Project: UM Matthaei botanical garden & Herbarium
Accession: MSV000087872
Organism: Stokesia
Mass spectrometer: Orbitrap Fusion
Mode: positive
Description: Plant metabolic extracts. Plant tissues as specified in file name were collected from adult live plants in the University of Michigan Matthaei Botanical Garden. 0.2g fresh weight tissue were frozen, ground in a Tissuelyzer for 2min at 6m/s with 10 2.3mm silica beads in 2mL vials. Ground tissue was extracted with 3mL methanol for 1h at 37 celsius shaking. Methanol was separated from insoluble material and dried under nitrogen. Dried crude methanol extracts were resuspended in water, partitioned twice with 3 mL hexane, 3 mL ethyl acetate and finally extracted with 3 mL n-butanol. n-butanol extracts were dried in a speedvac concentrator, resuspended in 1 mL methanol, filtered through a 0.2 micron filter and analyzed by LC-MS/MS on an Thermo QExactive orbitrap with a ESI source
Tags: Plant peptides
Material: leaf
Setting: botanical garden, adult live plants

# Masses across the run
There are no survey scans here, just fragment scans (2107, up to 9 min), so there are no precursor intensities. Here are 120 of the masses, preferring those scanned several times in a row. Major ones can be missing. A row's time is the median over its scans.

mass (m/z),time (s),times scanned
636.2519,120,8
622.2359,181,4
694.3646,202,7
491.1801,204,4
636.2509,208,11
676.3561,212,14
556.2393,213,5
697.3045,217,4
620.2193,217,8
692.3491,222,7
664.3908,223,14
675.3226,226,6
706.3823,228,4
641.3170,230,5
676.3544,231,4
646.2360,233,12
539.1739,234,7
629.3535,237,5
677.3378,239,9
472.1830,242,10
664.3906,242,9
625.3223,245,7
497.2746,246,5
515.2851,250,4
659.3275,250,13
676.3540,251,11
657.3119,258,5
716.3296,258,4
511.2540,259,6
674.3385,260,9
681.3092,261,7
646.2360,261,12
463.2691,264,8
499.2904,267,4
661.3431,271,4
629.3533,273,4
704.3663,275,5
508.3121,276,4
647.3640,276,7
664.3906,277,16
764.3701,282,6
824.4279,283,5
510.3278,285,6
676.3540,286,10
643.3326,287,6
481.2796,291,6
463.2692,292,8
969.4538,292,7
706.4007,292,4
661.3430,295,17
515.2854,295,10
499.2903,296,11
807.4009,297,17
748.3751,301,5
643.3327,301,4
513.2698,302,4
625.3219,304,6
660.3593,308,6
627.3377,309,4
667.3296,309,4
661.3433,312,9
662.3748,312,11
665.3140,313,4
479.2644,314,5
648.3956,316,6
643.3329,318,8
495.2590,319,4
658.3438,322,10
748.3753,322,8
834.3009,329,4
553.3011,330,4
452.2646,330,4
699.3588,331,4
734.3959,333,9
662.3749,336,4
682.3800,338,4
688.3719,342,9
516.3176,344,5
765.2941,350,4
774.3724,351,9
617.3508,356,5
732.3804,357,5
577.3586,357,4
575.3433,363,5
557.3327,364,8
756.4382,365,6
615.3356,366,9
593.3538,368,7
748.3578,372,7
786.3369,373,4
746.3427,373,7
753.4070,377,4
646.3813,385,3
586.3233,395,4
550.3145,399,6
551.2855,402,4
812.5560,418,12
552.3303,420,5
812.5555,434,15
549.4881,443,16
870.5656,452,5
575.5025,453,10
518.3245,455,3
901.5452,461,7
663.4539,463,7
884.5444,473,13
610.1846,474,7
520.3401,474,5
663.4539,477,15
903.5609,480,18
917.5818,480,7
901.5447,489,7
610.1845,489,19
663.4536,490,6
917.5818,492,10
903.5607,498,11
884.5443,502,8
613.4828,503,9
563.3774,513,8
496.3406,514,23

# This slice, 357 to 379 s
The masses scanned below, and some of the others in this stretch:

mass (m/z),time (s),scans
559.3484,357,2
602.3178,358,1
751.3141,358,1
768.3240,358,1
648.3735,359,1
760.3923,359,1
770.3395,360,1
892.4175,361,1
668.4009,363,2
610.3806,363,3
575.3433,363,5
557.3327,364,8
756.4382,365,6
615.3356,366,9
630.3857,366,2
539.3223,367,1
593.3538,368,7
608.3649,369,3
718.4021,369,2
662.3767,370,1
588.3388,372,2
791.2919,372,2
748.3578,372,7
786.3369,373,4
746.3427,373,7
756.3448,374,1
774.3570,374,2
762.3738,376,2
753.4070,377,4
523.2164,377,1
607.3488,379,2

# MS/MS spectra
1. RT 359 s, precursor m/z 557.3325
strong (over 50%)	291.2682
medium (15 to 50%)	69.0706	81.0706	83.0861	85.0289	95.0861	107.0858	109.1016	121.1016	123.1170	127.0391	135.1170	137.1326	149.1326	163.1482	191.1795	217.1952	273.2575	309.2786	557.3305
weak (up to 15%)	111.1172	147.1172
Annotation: Ion formula C29H49O10+; adduct and structure open. Likely class: Prenol lipids.
Peak formulas, by exact mass:
  557.3305: precursor
  309.2786: C20H37O2+
  291.2682: C20H35O+
  273.2575: C20H33+
  217.1952: C16H25+
  191.1795: C14H23+
  163.1482: C12H19+
  149.1326: C11H17+
  147.1172: C11H15+
  137.1326: C10H17+
  135.1170: C10H15+
  127.0391: C6H7O3+
  123.1170: C9H15+
  121.1016: C9H13+
  111.1172: C8H15+
  109.1016: C8H13+
  107.0858: C8H11+
  95.0861: C7H11+
  85.0289: C4H5O2+
  83.0861: C6H11+
  81.0706: C6H9+
  69.0706: C5H9+

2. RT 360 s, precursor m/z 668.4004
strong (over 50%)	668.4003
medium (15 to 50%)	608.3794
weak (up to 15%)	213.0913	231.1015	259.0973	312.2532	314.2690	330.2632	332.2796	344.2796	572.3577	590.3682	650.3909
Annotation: Neutral losses: H2O to 650.3909, C2H4O2 to 608.3794. Ranked ion formulas (unconfirmed): C35H58NO11+, score 0.86. If C35H58NO11+: fragments: 650.3909 C35H56NO10+, 608.3794 C33H54NO9+, 590.3682 C33H52NO8+, 572.3577 C33H50NO7+, 344.2796 C19H38NO4+, 332.2796 C18H38NO4+, 330.2632 C18H36NO4+, 314.2690 C18H36NO3+, 312.2532 C18H34NO3+, 259.0973 C15H15O4+, 231.1015 C14H15O3+, 213.0913 C14H13O2+.

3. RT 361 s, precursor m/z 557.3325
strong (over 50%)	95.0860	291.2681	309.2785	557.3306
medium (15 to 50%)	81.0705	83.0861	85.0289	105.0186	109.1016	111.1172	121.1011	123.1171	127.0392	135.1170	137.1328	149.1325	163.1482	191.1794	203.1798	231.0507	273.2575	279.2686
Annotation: Ion formula C29H49O10+; adduct and structure open. Likely class: Prenol lipids.
Peak formulas, by exact mass:
  557.3306: precursor
  309.2785: C20H37O2+
  291.2681: C20H35O+
  279.2686: C19H35O+
  273.2575: C20H33+
  231.0507: C9H11O7+
  203.1798: C15H23+
  191.1794: C14H23+
  163.1482: C12H19+
  149.1325: C11H17+
  137.1328: C10H17+
  135.1170: C10H15+
  127.0392: C6H7O3+
  123.1171: C9H15+
  121.1011: C9H13+
  111.1172: C8H15+
  109.1016: C8H13+
  105.0186: C3H5O4+
  95.0860: C7H11+
  85.0289: C4H5O2+
  83.0861: C6H11+
  81.0705: C6H9+

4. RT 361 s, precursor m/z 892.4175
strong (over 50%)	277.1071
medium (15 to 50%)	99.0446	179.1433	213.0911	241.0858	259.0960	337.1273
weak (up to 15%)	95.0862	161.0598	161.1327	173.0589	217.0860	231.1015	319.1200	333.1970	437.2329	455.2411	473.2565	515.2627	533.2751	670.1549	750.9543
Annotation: Best ion formula, uncertain: C41H66NO20+.
Peak formulas, by exact mass:
  533.2751: C29H41O9+
  515.2627: C29H39O8+
  455.2411: C27H35O6+
  437.2329: C27H33O5+
  337.1273: C17H21O7+
  277.1071: C15H17O5+
  259.0960: C15H15O4+
  241.0858: C15H13O3+
  231.1015: C14H15O3+
  217.0860: C13H13O3+
  213.0911: C14H13O2+
  179.1433: C12H19O+
  173.0589: C11H9O2+
  161.1327: C12H17+
  161.0598: C10H9O2+
  99.0446: C5H7O2+
  95.0862: C7H11+

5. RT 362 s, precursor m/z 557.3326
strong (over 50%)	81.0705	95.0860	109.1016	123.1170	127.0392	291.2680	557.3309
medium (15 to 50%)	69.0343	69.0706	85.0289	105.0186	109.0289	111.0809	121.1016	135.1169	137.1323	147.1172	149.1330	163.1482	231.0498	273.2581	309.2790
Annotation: Ion formula C29H49O10+; adduct and structure open.
Peak formulas, by exact mass:
  557.3309: precursor
  309.2790: C20H37O2+
  291.2680: C20H35O+
  273.2581: C20H33+
  231.0498: C9H11O7+
  163.1482: C12H19+
  149.1330: C11H17+
  147.1172: C11H15+
  137.1323: C10H17+
  135.1169: C10H15+
  127.0392: C6H7O3+
  123.1170: C9H15+
  121.1016: C9H13+
  111.0809: C7H11O+
  109.1016: C8H13+
  109.0289: C6H5O2+
  105.0186: C3H5O4+
  95.0860: C7H11+
  85.0289: C4H5O2+
  81.0705: C6H9+
  69.0706: C5H9+
  69.0343: C4H5O+

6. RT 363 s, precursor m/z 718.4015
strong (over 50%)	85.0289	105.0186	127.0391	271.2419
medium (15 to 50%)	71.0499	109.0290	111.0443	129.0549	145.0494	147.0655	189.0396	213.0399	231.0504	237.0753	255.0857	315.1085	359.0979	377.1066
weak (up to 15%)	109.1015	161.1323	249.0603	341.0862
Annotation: C35H60NO14+; most likely C35H56O14 as [M+NH4]+. No structure assigned. Likely class: Prenol lipids.
Peak formulas, by exact mass:
  377.1066: C15H21O11+
  359.0979: C15H19O10+
  341.0862: C15H17O9+
  315.1085: C14H19O8+
  271.2419: C20H31+
  255.0857: C12H15O6+
  249.0603: C9H13O8+
  237.0753: C12H13O5+
  231.0504: C9H11O7+
  213.0399: C9H9O6+
  189.0396: C7H9O6+
  161.1323: C12H17+
  147.0655: C6H11O4+
  145.0494: C6H9O4+
  129.0549: C6H9O3+
  127.0391: C6H7O3+
  111.0443: C6H7O2+
  109.1015: C8H13+
  109.0290: C6H5O2+
  105.0186: C3H5O4+
  85.0289: C4H5O2+
  71.0499: C4H7O+

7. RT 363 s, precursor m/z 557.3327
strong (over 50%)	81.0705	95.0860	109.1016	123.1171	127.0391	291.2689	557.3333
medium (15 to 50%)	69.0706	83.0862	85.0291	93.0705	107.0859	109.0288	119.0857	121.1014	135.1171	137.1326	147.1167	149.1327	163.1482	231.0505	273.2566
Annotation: Ion formula C29H49O10+; adduct and structure open.
Peak formulas, by exact mass:
  557.3333: precursor
  291.2689: C20H35O+
  273.2566: C20H33+
  231.0505: C9H11O7+
  163.1482: C12H19+
  149.1327: C11H17+
  147.1167: C11H15+
  137.1326: C10H17+
  135.1171: C10H15+
  127.0391: C6H7O3+
  123.1171: C9H15+
  121.1014: C9H13+
  119.0857: C9H11+
  109.1016: C8H13+
  109.0288: C6H5O2+
  107.0859: C8H11+
  95.0860: C7H11+
  93.0705: C7H9+
  85.0291: C4H5O2+
  83.0862: C6H11+
  81.0705: C6H9+
  69.0706: C5H9+

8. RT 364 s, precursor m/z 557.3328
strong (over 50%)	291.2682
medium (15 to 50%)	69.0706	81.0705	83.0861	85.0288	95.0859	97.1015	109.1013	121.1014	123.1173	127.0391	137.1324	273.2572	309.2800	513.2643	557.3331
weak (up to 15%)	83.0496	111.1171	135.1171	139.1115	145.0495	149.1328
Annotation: Ion formula C29H49O10+; adduct and structure open. Likely class: Prenol lipids.
Peak formulas, by exact mass:
  557.3331: precursor
  309.2800: C20H37O2+
  291.2682: C20H35O+
  273.2572: C20H33+
  149.1328: C11H17+
  145.0495: C6H9O4+
  139.1115: C9H15O+
  137.1324: C10H17+
  135.1171: C10H15+
  127.0391: C6H7O3+
  123.1173: C9H15+
  121.1014: C9H13+
  111.1171: C8H15+
  109.1013: C8H13+
  97.1015: C7H13+
  95.0859: C7H11+
  85.0288: C4H5O2+
  83.0861: C6H11+
  83.0496: C5H7O+
  81.0705: C6H9+
  69.0706: C5H9+

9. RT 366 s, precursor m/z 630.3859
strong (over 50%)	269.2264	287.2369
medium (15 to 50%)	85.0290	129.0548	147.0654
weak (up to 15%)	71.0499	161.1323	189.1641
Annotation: C32H56NO11+; most likely C32H52O11 as [M+NH4]+. No structure assigned.
Peak formulas, by exact mass:
  287.2369: C20H31O+
  269.2264: C20H29+
  189.1641: C14H21+
  161.1323: C12H17+
  147.0654: C6H11O4+
  129.0548: C6H9O3+
  85.0290: C4H5O2+
  71.0499: C4H7O+

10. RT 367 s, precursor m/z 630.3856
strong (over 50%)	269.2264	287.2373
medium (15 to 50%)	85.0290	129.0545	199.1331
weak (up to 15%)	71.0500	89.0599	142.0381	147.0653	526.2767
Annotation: C32H56NO11+; most likely C32H52O11 as [M+NH4]+. No structure assigned.
Peak formulas, by exact mass:
  287.2373: C20H31O+
  269.2264: C20H29+
  199.1331: C11H19O3+
  147.0653: C6H11O4+
  129.0545: C6H9O3+
  89.0599: C4H9O2+
  85.0290: C4H5O2+
  71.0500: C4H7O+

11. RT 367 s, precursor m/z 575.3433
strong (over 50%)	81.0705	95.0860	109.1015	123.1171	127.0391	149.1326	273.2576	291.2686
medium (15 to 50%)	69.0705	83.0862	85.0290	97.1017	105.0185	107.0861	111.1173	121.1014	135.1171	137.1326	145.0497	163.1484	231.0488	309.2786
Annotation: C29H51O11+; most likely C29H50O11 as [M+H]+. No structure assigned.
Peak formulas, by exact mass:
  309.2786: C20H37O2+
  291.2686: C20H35O+
  273.2576: C20H33+
  163.1484: C12H19+
  149.1326: C11H17+
  145.0497: C6H9O4+
  137.1326: C10H17+
  135.1171: C10H15+
  127.0391: C6H7O3+
  123.1171: C9H15+
  121.1014: C9H13+
  111.1173: C8H15+
  109.1015: C8H13+
  107.0861: C8H11+
  105.0185: C3H5O4+
  97.1017: C7H13+
  95.0860: C7H11+
  85.0290: C4H5O2+
  83.0862: C6H11+
  81.0705: C6H9+
  69.0705: C5H9+

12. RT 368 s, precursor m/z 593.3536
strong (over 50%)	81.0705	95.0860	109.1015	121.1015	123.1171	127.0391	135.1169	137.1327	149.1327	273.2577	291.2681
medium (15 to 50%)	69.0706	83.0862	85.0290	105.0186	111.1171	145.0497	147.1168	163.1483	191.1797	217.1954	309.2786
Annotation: C29H53O12+; most likely C29H52O12 as [M+H]+. No structure assigned.
Peak formulas, by exact mass:
  309.2786: C20H37O2+
  291.2681: C20H35O+
  273.2577: C20H33+
  217.1954: C16H25+
  191.1797: C14H23+
  163.1483: C12H19+
  149.1327: C11H17+
  147.1168: C11H15+
  145.0497: C6H9O4+
  137.1327: C10H17+
  135.1169: C10H15+
  127.0391: C6H7O3+
  123.1171: C9H15+
  121.1015: C9H13+
  111.1171: C8H15+
  109.1015: C8H13+
  105.0186: C3H5O4+
  95.0860: C7H11+
  85.0290: C4H5O2+
  83.0862: C6H11+
  81.0705: C6H9+
  69.0706: C5H9+

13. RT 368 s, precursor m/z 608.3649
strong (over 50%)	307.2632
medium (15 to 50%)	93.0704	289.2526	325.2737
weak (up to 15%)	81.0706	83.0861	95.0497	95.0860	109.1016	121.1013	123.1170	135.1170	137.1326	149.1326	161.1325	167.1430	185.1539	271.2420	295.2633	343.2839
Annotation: Best ion formula, uncertain: C29H54NO12+.
Peak formulas, by exact mass:
  343.2839: C20H39O4+
  325.2737: C20H37O3+
  307.2632: C20H35O2+
  295.2633: C19H35O2+
  289.2526: C20H33O+
  271.2420: C20H31+
  185.1539: C11H21O2+
  167.1430: C11H19O+
  161.1325: C12H17+
  149.1326: C11H17+
  137.1326: C10H17+
  135.1170: C10H15+
  123.1170: C9H15+
  121.1013: C9H13+
  109.1016: C8H13+
  95.0860: C7H11+
  95.0497: C6H7O+
  93.0704: C7H9+
  83.0861: C6H11+
  81.0706: C6H9+

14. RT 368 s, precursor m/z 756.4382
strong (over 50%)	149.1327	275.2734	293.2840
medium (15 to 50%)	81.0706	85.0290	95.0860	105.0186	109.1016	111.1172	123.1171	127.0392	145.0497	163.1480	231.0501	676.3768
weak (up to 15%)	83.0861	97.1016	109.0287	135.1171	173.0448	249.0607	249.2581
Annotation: Best ion formula, uncertain: C35H66NO16+.
Peak formulas, by exact mass:
  676.3768: C29H58NO16+ loss of C6H8
  293.2840: C20H37O+
  275.2734: C20H35+
  249.2581: C18H33+
  249.0607: C9H13O8+
  231.0501: C9H11O7+
  173.0448: C7H9O5+
  163.1480: C12H19+
  149.1327: C11H17+
  145.0497: C6H9O4+
  135.1171: C10H15+
  127.0392: C6H7O3+
  123.1171: C9H15+
  111.1172: C8H15+
  109.1016: C8H13+
  109.0287: C6H5O2+
  105.0186: C3H5O4+
  97.1016: C7H13+
  95.0860: C7H11+
  85.0290: C4H5O2+
  83.0861: C6H11+
  81.0706: C6H9+

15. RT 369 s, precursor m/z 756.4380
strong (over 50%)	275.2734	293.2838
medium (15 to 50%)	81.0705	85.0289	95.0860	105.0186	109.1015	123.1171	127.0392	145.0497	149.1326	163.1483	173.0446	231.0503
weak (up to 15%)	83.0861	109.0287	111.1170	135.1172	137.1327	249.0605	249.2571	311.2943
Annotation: Best ion formula, uncertain: C35H66NO16+.
Peak formulas, by exact mass:
  311.2943: C20H39O2+
  293.2838: C20H37O+
  275.2734: C20H35+
  249.2571: C18H33+
  249.0605: C9H13O8+
  231.0503: C9H11O7+
  173.0446: C7H9O5+
  163.1483: C12H19+
  149.1326: C11H17+
  145.0497: C6H9O4+
  137.1327: C10H17+
  135.1172: C10H15+
  127.0392: C6H7O3+
  123.1171: C9H15+
  111.1170: C8H15+
  109.1015: C8H13+
  109.0287: C6H5O2+
  105.0186: C3H5O4+
  95.0860: C7H11+
  85.0289: C4H5O2+
  83.0861: C6H11+
  81.0705: C6H9+

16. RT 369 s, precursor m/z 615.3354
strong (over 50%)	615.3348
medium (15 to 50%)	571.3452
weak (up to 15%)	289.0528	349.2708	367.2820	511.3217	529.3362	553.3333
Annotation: Comes out with scan 12, and together they fit one molecule, C29H52O12, as [M+H]+ there and [M+Na]+ here. So this ion is probably C29H52NaO12+.
Peak formulas, by exact mass:
  615.3348: precursor
  571.3452: C28H52NaO10+ loss of CO2
  553.3333: C28H50NaO9+ loss of CH2O3
  529.3362: C26H50NaO9+ loss of C3H2O3
  367.2820: C20H40NaO4+
  349.2708: C20H38NaO3+
  289.0528: C9H14NaO9+

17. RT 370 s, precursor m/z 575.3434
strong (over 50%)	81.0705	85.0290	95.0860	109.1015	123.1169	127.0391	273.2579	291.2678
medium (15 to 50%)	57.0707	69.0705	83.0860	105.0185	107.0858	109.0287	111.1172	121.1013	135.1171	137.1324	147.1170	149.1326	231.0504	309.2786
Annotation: Appears at about the same time as scan 12, and the two masses fit one molecule, C29H52O12, as [M+H]+ there and [M+H-H2O]+ here. That would make the ion C29H51O11+.
Peak formulas, by exact mass:
  309.2786: C20H37O2+
  291.2678: C20H35O+
  273.2579: C20H33+
  231.0504: C9H11O7+
  149.1326: C11H17+
  147.1170: C11H15+
  137.1324: C10H17+
  135.1171: C10H15+
  127.0391: C6H7O3+
  123.1169: C9H15+
  121.1013: C9H13+
  111.1172: C8H15+
  109.1015: C8H13+
  109.0287: C6H5O2+
  107.0858: C8H11+
  105.0185: C3H5O4+
  95.0860: C7H11+
  85.0290: C4H5O2+
  83.0860: C6H11+
  81.0705: C6H9+
  69.0705: C5H9+
  57.0707: C4H9+

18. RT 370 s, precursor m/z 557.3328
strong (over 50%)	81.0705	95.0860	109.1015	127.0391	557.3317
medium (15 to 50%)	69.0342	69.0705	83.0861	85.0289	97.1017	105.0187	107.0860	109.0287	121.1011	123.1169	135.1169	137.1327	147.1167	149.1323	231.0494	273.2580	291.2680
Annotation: Appears at about the same time as scan 11, and together they fit one molecule, C29H50O11, as [M+H]+ there and [M+H-H2O]+ here. So this ion is probably C29H49O10+.
Peak formulas, by exact mass:
  557.3317: precursor
  291.2680: C20H35O+
  273.2580: C20H33+
  231.0494: C9H11O7+
  149.1323: C11H17+
  147.1167: C11H15+
  137.1327: C10H17+
  135.1169: C10H15+
  127.0391: C6H7O3+
  123.1169: C9H15+
  121.1011: C9H13+
  109.1015: C8H13+
  109.0287: C6H5O2+
  107.0860: C8H11+
  105.0187: C3H5O4+
  97.1017: C7H13+
  95.0860: C7H11+
  85.0289: C4H5O2+
  83.0861: C6H11+
  81.0705: C6H9+
  69.0705: C5H9+
  69.0342: C4H5O+

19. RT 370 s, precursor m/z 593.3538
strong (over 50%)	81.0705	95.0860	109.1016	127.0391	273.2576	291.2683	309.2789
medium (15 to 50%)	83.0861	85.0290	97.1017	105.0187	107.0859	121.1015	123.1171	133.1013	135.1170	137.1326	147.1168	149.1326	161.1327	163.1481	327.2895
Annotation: C29H53O12+; most likely C29H52O12 as [M+H]+. No structure assigned.
Peak formulas, by exact mass:
  327.2895: C20H39O3+
  309.2789: C20H37O2+
  291.2683: C20H35O+
  273.2576: C20H33+
  163.1481: C12H19+
  161.1327: C12H17+
  149.1326: C11H17+
  147.1168: C11H15+
  137.1326: C10H17+
  135.1170: C10H15+
  133.1013: C10H13+
  127.0391: C6H7O3+
  123.1171: C9H15+
  121.1015: C9H13+
  109.1016: C8H13+
  107.0859: C8H11+
  105.0187: C3H5O4+
  97.1017: C7H13+
  95.0860: C7H11+
  85.0290: C4H5O2+
  83.0861: C6H11+
  81.0705: C6H9+

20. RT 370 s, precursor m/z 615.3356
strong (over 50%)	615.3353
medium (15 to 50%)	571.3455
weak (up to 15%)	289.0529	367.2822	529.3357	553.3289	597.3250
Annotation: Elutes with scan 12, and the two masses fit one molecule, C29H52O12, as [M+H]+ there and [M+Na]+ here. That would make the ion C29H52NaO12+.
Peak formulas, by exact mass:
  615.3353: precursor
  597.3250: C29H50NaO11+ loss of H2O
  571.3455: C28H52NaO10+ loss of CO2
  529.3357: C26H50NaO9+ loss of C3H2O3
  367.2822: C20H40NaO4+
  289.0529: C9H14NaO9+

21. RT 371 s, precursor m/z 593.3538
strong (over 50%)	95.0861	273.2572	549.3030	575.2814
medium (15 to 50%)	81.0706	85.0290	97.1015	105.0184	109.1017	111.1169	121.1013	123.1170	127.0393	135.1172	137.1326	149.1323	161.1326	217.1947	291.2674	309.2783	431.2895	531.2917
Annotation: C29H53O12+; most likely C29H52O12 as [M+H]+. No structure assigned.
Peak formulas, by exact mass:
  309.2783: C20H37O2+
  291.2674: C20H35O+
  273.2572: C20H33+
  217.1947: C16H25+
  161.1326: C12H17+
  149.1323: C11H17+
  137.1326: C10H17+
  135.1172: C10H15+
  127.0393: C6H7O3+
  123.1170: C9H15+
  121.1013: C9H13+
  111.1169: C8H15+
  109.1017: C8H13+
  105.0184: C3H5O4+
  97.1015: C7H13+
  95.0861: C7H11+
  85.0290: C4H5O2+
  81.0706: C6H9+

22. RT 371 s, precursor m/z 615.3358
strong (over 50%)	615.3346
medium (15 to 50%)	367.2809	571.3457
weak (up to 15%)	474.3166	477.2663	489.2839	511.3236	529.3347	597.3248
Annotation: Elutes with scan 12, and together they fit one molecule, C29H52O12, as [M+H]+ there and [M+Na]+ here. That would make the ion C29H52NaO12+.
Peak formulas, by exact mass:
  615.3346: precursor
  597.3248: C29H50NaO11+ loss of H2O
  571.3457: C28H52NaO10+ loss of CO2
  529.3347: C26H50NaO9+ loss of C3H2O3
  511.3236: C26H48NaO8+
  477.2663: C21H42NaO10+
  367.2809: C20H40NaO4+

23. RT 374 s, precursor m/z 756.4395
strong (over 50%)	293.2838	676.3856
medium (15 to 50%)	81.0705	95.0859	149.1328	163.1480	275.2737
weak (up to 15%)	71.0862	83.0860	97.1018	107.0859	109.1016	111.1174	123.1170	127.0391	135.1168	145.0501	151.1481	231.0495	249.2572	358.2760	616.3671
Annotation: Best ion formula, uncertain: C35H66NO16+.
Peak formulas, by exact mass:
  358.2760: C23H36NO2+
  293.2838: C20H37O+
  275.2737: C20H35+
  249.2572: C18H33+
  231.0495: C9H11O7+
  163.1480: C12H19+
  151.1481: C11H19+
  149.1328: C11H17+
  145.0501: C6H9O4+
  135.1168: C10H15+
  127.0391: C6H7O3+
  123.1170: C9H15+
  111.1174: C8H15+
  109.1016: C8H13+
  107.0859: C8H11+
  97.1018: C7H13+
  95.0859: C7H11+
  83.0860: C6H11+
  81.0705: C6H9+
  71.0862: C5H11+

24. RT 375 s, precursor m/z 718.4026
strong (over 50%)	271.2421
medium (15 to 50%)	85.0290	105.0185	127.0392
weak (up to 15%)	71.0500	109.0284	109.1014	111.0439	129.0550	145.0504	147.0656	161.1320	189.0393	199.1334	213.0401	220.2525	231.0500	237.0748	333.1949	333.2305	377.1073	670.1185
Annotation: C35H60NO14+; most likely C35H56O14 as [M+NH4]+. No structure assigned.
Peak formulas, by exact mass:
  377.1073: C15H21O11+
  271.2421: C20H31+
  237.0748: C12H13O5+
  231.0500: C9H11O7+
  213.0401: C9H9O6+
  199.1334: C11H19O3+
  189.0393: C7H9O6+
  161.1320: C12H17+
  147.0656: C6H11O4+
  145.0504: C6H9O4+
  129.0550: C6H9O3+
  127.0392: C6H7O3+
  111.0439: C6H7O2+
  109.1014: C8H13+
  109.0284: C6H5O2+
  105.0185: C3H5O4+
  85.0290: C4H5O2+
  71.0500: C4H7O+

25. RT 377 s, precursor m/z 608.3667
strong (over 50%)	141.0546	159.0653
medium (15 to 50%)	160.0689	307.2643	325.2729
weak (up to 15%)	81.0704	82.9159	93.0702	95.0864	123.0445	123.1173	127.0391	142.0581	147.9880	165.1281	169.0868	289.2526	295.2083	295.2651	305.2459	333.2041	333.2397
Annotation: Fragments with one fitting formula: 169.0868 C9H13O3+, 165.1281 C11H17O+, 127.0391 C6H7O3+, 123.1173 C9H15+, 123.0445 C7H7O2+, 95.0864 C7H11+, 93.0702 C7H9+, 81.0704 C6H9+.

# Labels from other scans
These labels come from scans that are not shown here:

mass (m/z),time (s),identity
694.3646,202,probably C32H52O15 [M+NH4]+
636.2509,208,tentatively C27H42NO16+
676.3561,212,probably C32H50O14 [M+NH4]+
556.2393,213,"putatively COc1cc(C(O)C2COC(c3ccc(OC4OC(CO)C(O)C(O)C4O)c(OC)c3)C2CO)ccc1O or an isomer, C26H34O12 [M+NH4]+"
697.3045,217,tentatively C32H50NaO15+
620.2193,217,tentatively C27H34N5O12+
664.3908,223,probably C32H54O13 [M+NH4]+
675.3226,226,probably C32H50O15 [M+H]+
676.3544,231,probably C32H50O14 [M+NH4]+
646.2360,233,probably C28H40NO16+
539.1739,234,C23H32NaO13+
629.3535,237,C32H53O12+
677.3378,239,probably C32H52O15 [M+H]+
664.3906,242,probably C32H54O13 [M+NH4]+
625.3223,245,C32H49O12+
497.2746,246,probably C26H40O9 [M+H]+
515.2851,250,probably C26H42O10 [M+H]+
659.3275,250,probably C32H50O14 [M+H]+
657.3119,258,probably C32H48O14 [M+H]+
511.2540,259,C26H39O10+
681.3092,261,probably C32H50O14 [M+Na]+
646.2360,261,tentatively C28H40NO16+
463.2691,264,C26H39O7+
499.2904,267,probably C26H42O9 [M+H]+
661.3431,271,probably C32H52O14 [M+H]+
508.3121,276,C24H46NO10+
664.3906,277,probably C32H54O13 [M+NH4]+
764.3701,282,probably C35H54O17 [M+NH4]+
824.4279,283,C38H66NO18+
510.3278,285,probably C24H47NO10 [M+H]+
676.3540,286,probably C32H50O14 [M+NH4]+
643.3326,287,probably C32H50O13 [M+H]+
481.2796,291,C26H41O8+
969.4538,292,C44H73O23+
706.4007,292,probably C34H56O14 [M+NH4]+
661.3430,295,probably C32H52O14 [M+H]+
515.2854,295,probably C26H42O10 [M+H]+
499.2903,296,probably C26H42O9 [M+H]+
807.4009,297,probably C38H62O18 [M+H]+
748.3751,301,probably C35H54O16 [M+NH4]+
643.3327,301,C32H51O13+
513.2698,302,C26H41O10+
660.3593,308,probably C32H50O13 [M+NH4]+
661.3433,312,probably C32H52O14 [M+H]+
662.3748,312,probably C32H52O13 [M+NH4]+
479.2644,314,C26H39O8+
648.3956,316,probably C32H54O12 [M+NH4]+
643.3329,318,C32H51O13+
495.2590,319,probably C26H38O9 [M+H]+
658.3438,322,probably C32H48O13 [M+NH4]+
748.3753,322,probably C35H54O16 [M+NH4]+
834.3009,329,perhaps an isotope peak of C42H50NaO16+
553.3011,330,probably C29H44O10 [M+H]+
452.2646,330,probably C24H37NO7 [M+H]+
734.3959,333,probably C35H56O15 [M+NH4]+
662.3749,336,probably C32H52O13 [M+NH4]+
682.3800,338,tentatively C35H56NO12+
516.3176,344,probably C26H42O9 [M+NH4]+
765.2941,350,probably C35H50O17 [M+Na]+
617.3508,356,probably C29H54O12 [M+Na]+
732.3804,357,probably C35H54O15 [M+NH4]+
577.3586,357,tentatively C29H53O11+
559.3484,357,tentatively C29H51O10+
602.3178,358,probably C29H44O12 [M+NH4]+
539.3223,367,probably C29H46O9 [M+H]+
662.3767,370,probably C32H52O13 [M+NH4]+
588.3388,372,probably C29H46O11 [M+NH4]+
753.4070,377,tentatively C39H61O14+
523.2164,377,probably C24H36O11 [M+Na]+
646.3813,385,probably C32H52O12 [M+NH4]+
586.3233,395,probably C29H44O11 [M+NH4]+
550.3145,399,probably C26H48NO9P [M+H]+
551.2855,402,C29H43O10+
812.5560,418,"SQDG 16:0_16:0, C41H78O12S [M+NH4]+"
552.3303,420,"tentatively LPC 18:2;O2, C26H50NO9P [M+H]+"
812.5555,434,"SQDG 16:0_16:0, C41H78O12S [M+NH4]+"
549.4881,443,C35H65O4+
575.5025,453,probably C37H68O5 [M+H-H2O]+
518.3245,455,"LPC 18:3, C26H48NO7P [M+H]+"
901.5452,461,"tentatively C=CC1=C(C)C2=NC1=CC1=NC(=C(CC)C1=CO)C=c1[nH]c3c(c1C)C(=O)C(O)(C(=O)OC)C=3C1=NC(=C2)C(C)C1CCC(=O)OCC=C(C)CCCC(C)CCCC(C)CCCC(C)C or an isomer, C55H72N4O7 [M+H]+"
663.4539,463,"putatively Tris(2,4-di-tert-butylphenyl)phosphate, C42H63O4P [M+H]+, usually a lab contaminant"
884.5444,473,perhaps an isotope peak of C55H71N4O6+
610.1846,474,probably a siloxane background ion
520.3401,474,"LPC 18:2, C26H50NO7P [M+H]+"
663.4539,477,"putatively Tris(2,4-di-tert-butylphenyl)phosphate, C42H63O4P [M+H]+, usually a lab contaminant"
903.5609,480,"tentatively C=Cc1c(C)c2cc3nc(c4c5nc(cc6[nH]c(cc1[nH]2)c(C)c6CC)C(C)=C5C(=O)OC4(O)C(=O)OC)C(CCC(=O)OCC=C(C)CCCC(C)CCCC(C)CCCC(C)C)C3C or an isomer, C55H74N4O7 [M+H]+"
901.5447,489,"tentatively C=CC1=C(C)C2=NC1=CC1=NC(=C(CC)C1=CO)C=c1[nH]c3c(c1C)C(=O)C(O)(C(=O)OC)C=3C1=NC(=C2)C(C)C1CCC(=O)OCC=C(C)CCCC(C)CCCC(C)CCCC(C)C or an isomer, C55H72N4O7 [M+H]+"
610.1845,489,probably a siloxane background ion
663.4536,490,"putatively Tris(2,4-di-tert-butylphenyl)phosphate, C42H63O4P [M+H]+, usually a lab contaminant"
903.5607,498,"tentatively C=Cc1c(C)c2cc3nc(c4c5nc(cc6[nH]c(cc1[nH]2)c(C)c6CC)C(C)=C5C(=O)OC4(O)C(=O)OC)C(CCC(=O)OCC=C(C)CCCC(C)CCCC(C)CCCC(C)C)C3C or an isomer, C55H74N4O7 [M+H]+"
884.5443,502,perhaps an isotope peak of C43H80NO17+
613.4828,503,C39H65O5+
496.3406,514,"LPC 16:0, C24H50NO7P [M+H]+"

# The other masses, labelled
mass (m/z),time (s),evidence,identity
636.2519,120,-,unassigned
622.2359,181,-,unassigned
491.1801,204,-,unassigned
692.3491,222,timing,probably [M+NH4]+ of the molecule that gives 675.3226 (C32H50O15)
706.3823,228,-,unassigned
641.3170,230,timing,probably [M+H-H2O]+ of the molecule that gives 676.3544 (C32H50O14)
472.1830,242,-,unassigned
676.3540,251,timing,probably [M+NH4]+ of the molecule that gives 659.3275 (C32H50O14)
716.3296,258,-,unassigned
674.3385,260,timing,probably [M+NH4]+ of the molecule that gives 657.3119 (C32H48O14)
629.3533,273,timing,probably [M+H-H2O]+ of the molecule that gives 664.3906 (C32H54O13)
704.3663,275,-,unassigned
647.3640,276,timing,probably [M+H]+ of the molecule that gives 664.3906 (C32H54O13)
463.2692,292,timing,probably [M+H-2H2O]+ of the molecule that gives 499.2903 (C26H42O9)
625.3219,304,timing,probably [M+H-H2O]+ of the molecule that gives 660.3593 (C32H50O13)
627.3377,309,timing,probably [M+H-H2O]+ of the molecule that gives 662.3748 (C32H52O13)
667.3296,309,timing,probably [M+Na]+ of the molecule that gives 662.3748 (C32H52O13)
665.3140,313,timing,probably [M+Na]+ of the molecule that gives 660.3593 (C32H50O13)
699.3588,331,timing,probably [M+H-H2O]+ of the molecule that gives 734.3959 (C35H56O15)
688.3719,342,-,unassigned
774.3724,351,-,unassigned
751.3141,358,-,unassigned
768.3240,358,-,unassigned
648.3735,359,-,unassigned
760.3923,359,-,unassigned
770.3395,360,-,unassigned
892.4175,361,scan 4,tentatively C41H66NO20+
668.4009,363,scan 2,unassigned
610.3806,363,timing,probably [M+NH4]+ of the molecule that gives 593.3538 (C29H52O12)
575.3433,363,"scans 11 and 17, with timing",probably [M+H-H2O]+ of the molecule that gives 593.3538 (C29H52O12)
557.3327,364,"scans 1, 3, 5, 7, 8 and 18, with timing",probably [M+H-2H2O]+ of the molecule that gives 593.3538 (C29H52O12)
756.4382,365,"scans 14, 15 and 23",tentatively C35H66NO16+
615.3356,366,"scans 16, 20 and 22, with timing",probably [M+Na]+ of the molecule that gives 593.3538 (C29H52O12)
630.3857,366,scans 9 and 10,probably C32H52O11 [M+NH4]+
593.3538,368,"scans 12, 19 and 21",probably C29H52O12 [M+H]+
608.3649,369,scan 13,tentatively C29H54NO12+
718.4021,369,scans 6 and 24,probably C35H56O14 [M+NH4]+
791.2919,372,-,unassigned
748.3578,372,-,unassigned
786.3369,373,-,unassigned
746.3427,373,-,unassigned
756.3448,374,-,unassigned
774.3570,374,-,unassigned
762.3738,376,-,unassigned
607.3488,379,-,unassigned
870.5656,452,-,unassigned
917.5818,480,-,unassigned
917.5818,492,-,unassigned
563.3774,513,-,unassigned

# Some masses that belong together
- At 226 s, 2 masses probably come from one molecule, C32H50O15: 675.3226 [M+H]+ and 692.3491 [M+NH4]+.
- At 231 s, 2 masses probably come from one molecule, C32H50O14: 676.3544 [M+NH4]+ and 641.3170 [M+H-H2O]+.
- At 250 s, 2 masses probably come from one molecule, C32H50O14: 659.3275 [M+H]+ and 676.3540 [M+NH4]+.
- At 258 s, 2 masses probably come from one molecule, C32H48O14: 657.3119 [M+H]+ and 674.3385 [M+NH4]+.
- At 277 s, 3 masses probably come from one molecule, C32H54O13: 664.3906 [M+NH4]+, 647.3640 [M+H]+ and 629.3533 [M+H-H2O]+.
- At 296 s, 2 masses probably come from one molecule, C26H42O9: 499.2903 [M+H]+ and 463.2692 [M+H-2H2O]+.
- At 308 s, 3 masses probably come from one molecule, C32H50O13: 660.3593 [M+NH4]+, 665.3140 [M+Na]+ and 625.3219 [M+H-H2O]+.
- At 312 s, 3 masses probably come from one molecule, C32H52O13: 662.3748 [M+NH4]+, 667.3296 [M+Na]+ and 627.3377 [M+H-H2O]+.
- At 333 s, 2 masses probably come from one molecule, C35H56O15: 734.3959 [M+NH4]+ and 699.3588 [M+H-H2O]+.
- At 368 s, 5 masses probably come from one molecule, C29H52O12: 593.3538 [M+H]+, 615.3356 [M+Na]+, 610.3806 [M+NH4]+, 575.3433 [M+H-H2O]+ and 557.3327 [M+H-2H2O]+.